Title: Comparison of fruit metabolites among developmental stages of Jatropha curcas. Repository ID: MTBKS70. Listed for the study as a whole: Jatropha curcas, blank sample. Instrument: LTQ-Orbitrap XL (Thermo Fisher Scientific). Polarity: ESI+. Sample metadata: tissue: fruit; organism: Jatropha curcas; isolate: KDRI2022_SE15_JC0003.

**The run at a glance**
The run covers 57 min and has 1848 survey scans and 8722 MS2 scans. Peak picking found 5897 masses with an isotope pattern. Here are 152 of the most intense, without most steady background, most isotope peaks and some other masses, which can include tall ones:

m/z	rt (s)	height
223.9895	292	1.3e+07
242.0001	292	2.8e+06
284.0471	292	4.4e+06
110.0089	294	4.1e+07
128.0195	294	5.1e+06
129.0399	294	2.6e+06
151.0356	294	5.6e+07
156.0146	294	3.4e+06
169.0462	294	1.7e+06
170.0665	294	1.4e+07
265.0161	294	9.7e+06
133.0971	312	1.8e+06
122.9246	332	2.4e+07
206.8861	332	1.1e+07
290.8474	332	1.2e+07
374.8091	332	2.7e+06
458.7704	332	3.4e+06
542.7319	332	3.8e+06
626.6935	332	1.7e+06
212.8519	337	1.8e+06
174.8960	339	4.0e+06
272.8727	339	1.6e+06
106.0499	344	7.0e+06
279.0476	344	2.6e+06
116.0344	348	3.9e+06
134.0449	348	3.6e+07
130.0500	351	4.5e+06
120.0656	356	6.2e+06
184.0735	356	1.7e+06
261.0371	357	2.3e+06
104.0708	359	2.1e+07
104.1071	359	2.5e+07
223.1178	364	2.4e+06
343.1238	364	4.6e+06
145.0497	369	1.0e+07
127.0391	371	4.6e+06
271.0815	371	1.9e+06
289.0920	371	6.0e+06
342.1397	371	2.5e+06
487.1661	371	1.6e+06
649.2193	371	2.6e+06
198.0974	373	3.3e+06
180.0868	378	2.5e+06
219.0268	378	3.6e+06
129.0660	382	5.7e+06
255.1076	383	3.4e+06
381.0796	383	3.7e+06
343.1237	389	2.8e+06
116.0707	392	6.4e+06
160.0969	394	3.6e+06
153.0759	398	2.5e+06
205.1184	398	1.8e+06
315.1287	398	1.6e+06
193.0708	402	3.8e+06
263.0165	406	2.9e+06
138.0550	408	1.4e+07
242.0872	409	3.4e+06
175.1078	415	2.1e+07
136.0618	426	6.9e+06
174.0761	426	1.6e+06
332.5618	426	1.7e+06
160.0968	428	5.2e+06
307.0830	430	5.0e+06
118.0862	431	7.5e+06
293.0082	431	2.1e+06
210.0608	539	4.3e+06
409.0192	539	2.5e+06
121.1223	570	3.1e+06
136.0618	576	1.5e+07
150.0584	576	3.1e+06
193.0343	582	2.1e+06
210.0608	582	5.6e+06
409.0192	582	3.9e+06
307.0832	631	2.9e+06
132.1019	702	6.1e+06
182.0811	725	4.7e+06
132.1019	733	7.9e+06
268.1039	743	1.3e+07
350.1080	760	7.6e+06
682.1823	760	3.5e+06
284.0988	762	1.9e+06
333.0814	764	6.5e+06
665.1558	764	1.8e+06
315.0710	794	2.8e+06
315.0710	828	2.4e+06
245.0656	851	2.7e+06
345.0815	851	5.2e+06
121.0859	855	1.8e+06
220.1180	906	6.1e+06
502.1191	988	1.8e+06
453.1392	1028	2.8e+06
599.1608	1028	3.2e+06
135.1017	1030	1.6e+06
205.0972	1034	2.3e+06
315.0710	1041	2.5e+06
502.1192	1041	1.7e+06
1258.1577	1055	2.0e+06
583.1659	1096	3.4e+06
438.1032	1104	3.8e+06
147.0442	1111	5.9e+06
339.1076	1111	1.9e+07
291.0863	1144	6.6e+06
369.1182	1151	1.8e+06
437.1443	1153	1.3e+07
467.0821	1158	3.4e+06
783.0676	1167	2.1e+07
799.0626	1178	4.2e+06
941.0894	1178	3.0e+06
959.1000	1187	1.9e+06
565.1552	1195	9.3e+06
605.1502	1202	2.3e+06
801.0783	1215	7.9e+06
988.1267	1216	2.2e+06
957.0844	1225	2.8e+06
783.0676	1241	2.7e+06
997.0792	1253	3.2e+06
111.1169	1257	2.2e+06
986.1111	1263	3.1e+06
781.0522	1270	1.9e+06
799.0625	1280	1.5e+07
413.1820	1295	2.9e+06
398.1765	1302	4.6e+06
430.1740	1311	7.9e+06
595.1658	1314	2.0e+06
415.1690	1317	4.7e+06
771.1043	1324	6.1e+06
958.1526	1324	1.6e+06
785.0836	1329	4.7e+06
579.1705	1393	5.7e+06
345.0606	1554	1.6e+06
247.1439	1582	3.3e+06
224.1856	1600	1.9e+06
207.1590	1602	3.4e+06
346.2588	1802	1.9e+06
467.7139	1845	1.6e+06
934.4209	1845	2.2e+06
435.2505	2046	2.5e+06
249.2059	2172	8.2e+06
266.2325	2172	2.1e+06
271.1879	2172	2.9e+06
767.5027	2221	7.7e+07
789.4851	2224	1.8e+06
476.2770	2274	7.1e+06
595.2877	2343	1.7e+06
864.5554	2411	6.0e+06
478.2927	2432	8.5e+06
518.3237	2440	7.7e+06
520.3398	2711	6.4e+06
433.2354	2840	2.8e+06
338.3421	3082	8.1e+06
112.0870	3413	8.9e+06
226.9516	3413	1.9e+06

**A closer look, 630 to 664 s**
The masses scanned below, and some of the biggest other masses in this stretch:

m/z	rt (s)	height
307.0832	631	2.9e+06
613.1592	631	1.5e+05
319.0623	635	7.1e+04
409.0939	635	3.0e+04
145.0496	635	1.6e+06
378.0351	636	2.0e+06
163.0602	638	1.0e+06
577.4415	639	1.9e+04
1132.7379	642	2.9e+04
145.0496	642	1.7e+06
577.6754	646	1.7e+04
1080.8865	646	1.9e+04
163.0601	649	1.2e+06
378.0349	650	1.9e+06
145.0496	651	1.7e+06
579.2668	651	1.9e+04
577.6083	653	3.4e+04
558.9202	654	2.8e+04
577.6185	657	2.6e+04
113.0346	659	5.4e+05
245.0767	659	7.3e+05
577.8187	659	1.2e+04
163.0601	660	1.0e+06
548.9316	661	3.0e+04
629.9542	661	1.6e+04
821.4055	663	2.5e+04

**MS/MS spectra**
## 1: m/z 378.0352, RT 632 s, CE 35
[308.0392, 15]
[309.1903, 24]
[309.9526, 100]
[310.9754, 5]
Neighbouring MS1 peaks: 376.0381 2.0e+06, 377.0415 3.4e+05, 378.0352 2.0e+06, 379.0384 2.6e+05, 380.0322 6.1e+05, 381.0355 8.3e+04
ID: Reads as inorganic or metal-containing ion. This scan alone may not settle the call.

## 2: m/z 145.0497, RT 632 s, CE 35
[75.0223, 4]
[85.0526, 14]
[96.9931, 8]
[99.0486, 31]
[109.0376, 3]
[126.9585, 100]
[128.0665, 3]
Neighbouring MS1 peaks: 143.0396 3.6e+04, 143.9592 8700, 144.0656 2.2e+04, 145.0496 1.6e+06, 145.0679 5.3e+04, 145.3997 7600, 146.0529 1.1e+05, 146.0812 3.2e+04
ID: Best ion formula, uncertain: C6H9O4+. This scan alone may not settle the call. Much of the strong signal is not assigned to this ion.

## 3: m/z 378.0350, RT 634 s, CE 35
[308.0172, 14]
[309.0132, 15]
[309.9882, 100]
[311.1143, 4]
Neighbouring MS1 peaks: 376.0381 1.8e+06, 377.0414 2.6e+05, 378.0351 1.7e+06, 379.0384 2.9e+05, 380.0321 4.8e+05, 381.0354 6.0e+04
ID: Reads as inorganic or metal-containing ion. This scan alone may not settle the call.

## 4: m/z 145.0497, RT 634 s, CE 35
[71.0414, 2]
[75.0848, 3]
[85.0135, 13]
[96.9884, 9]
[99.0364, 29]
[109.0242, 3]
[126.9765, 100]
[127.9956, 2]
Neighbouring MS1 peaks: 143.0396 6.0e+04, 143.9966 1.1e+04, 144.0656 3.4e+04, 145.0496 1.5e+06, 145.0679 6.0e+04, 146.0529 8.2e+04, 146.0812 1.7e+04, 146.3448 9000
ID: Best ion formula, uncertain: C6H9O4+. Much of the strong signal is not assigned to this ion.

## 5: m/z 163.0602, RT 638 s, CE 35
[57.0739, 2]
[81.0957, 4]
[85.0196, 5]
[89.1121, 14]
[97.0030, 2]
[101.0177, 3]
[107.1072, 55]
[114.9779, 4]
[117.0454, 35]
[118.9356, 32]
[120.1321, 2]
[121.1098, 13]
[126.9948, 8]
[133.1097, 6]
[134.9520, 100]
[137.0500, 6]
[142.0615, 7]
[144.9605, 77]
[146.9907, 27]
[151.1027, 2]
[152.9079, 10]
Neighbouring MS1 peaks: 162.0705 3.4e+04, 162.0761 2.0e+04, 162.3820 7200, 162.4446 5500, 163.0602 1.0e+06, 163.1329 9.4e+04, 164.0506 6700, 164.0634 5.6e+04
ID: Best ion formula, uncertain: C6H11O5+. This scan alone may not settle the call. Much of the strong signal is not assigned to this ion.

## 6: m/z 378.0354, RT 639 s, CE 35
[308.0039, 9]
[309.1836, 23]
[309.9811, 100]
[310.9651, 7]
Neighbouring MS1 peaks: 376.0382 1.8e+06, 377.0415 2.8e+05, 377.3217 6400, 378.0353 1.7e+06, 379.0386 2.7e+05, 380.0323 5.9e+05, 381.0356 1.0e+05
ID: Reads as inorganic or metal-containing ion. This scan alone may not settle the call.

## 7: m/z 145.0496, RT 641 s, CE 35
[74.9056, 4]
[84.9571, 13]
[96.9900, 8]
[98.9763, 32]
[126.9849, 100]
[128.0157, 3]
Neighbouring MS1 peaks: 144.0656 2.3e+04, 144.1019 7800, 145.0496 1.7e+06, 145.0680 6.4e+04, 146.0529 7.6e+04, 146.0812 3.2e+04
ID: Best ion formula, uncertain: C6H9O4+. This scan alone may not settle the call. Much of the strong signal is not assigned to this ion.

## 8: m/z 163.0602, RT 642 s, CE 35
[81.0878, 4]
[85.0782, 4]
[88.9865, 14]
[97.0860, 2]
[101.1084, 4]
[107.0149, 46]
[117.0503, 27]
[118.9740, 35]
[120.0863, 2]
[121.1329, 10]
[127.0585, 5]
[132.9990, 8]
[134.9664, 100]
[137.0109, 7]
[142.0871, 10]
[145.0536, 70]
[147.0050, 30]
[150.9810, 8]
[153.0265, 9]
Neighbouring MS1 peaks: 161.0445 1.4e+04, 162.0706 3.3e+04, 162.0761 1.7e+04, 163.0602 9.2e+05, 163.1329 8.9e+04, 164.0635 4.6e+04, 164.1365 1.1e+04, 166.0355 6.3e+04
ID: Best ion formula, uncertain: C6H11O5+. This scan alone may not settle the call. Much of the strong signal is not assigned to this ion.

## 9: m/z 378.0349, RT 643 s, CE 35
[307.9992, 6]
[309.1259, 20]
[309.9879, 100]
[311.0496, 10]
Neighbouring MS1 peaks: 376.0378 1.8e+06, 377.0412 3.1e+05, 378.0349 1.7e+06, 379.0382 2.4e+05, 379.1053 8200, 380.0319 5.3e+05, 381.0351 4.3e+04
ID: Reads as inorganic or metal-containing ion. This scan alone may not settle the call.

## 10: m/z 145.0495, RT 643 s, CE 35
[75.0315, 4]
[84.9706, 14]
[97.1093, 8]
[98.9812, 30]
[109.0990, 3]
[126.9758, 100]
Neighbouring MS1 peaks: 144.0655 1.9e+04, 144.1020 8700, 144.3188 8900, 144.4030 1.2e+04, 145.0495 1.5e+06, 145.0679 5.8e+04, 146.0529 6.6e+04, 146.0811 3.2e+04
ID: Best ion formula, uncertain: C6H9O4+. This scan alone may not settle the call. Much of the strong signal is not assigned to this ion.

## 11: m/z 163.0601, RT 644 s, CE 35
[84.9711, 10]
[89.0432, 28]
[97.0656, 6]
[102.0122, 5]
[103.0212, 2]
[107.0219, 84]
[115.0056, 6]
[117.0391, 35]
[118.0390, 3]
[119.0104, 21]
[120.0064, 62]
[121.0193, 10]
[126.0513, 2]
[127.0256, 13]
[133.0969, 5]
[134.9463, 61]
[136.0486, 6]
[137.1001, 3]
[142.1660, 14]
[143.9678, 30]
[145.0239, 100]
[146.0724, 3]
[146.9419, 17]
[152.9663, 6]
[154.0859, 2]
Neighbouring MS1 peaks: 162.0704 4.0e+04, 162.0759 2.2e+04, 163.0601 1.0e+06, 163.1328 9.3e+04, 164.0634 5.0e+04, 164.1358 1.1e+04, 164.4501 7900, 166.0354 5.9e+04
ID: Best ion formula, uncertain: C6H11O5+. This scan alone may not settle the call. Much of the strong signal is not assigned to this ion.

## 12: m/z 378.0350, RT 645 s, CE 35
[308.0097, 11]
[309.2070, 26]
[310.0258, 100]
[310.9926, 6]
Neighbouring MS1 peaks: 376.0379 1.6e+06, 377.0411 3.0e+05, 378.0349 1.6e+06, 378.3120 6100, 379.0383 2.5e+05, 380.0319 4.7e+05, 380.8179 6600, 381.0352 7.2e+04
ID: Reads as inorganic or metal-containing ion. This scan alone may not settle the call.

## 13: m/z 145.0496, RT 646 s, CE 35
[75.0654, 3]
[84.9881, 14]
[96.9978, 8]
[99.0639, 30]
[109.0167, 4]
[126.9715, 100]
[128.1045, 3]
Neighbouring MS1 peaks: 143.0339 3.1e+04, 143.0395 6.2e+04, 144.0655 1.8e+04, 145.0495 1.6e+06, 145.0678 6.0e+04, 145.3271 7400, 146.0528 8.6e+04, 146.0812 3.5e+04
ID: Best ion formula, uncertain: C6H9O4+. This scan alone may not settle the call. Much of the strong signal is not assigned to this ion.

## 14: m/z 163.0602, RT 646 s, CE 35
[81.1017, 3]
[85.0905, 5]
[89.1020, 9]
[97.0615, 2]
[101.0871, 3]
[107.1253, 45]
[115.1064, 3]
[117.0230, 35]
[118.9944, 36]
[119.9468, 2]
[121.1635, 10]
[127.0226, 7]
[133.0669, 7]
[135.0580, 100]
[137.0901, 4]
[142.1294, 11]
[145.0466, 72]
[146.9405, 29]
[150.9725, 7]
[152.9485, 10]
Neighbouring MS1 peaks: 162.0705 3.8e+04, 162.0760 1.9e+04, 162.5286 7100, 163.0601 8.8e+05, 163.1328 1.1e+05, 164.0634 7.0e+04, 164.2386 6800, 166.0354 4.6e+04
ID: Best ion formula, uncertain: C6H11O5+. This scan alone may not settle the call. Much of the strong signal is not assigned to this ion.

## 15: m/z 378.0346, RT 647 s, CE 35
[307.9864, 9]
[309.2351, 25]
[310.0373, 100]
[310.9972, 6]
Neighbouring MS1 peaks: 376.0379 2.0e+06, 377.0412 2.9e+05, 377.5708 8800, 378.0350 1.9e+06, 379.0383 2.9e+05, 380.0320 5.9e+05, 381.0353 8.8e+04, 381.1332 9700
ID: Reads as inorganic or metal-containing ion. This scan alone may not settle the call.

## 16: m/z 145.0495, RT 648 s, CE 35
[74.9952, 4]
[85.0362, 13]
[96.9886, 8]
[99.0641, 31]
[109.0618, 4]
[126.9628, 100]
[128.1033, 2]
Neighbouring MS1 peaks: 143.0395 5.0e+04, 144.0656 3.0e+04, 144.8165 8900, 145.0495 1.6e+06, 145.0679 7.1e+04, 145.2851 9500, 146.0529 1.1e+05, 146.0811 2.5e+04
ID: Best ion formula, uncertain: C6H9O4+. This scan alone may not settle the call. Much of the strong signal is not assigned to this ion.

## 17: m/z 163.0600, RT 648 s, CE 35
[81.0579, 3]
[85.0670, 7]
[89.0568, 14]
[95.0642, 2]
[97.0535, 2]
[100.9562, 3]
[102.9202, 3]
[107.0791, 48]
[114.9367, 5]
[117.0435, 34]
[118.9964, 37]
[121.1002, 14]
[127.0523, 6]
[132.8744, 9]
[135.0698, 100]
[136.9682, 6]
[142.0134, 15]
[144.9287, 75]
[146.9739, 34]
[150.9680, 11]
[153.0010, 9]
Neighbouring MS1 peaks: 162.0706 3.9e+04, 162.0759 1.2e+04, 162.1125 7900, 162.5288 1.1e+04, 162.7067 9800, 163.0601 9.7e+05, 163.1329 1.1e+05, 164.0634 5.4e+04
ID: Best ion formula, uncertain: C6H11O5+. This scan alone may not settle the call. Much of the strong signal is not assigned to this ion.

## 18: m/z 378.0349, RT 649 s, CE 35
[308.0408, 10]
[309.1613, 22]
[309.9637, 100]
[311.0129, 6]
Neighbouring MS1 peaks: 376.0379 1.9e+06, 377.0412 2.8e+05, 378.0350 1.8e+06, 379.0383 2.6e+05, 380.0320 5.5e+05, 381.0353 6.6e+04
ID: Reads as inorganic or metal-containing ion. This scan alone may not settle the call.

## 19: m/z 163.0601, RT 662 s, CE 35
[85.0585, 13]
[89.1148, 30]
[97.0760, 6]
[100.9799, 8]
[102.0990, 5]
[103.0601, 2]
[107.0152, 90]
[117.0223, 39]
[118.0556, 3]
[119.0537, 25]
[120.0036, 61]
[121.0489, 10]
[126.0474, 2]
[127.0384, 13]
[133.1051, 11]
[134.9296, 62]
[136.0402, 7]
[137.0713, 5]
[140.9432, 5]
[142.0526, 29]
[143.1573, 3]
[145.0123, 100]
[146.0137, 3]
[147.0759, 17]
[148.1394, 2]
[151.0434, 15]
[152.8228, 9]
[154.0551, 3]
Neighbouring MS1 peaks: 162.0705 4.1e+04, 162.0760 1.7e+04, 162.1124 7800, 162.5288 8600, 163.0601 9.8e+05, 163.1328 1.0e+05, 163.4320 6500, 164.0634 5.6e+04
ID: Best ion formula, uncertain: C6H11O5+. Another ion of the same compound would help confirm this. Much of the strong signal is not assigned to this ion.

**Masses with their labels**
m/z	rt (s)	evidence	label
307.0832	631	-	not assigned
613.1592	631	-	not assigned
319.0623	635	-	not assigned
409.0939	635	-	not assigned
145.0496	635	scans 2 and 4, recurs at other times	tentatively C6H9O4+ (the spectrum may be mixed) (perhaps background, or a peak's tail)
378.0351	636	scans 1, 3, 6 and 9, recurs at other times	probably an inorganic or metal-containing ion (perhaps background, or a peak's tail)
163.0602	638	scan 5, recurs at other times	tentatively C6H11O5+ (the spectrum may be mixed) (perhaps background, or a peak's tail)
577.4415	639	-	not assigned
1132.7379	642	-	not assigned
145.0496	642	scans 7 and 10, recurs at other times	tentatively C6H9O4+ (the spectrum may be mixed) (perhaps background, or a peak's tail)
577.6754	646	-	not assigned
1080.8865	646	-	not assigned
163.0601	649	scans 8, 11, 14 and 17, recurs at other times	tentatively C6H11O5+ (the spectrum may be mixed) (perhaps background, or a peak's tail)
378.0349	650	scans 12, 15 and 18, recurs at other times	probably an inorganic or metal-containing ion (perhaps background, or a peak's tail)
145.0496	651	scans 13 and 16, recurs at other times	tentatively C6H9O4+ (the spectrum may be mixed) (perhaps background, or a peak's tail)
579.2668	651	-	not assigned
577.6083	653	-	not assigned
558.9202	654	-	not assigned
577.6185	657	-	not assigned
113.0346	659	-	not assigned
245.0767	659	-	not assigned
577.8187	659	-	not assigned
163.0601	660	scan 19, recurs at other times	tentatively C6H11O5+ (the spectrum may be mixed) (perhaps background, or a peak's tail)
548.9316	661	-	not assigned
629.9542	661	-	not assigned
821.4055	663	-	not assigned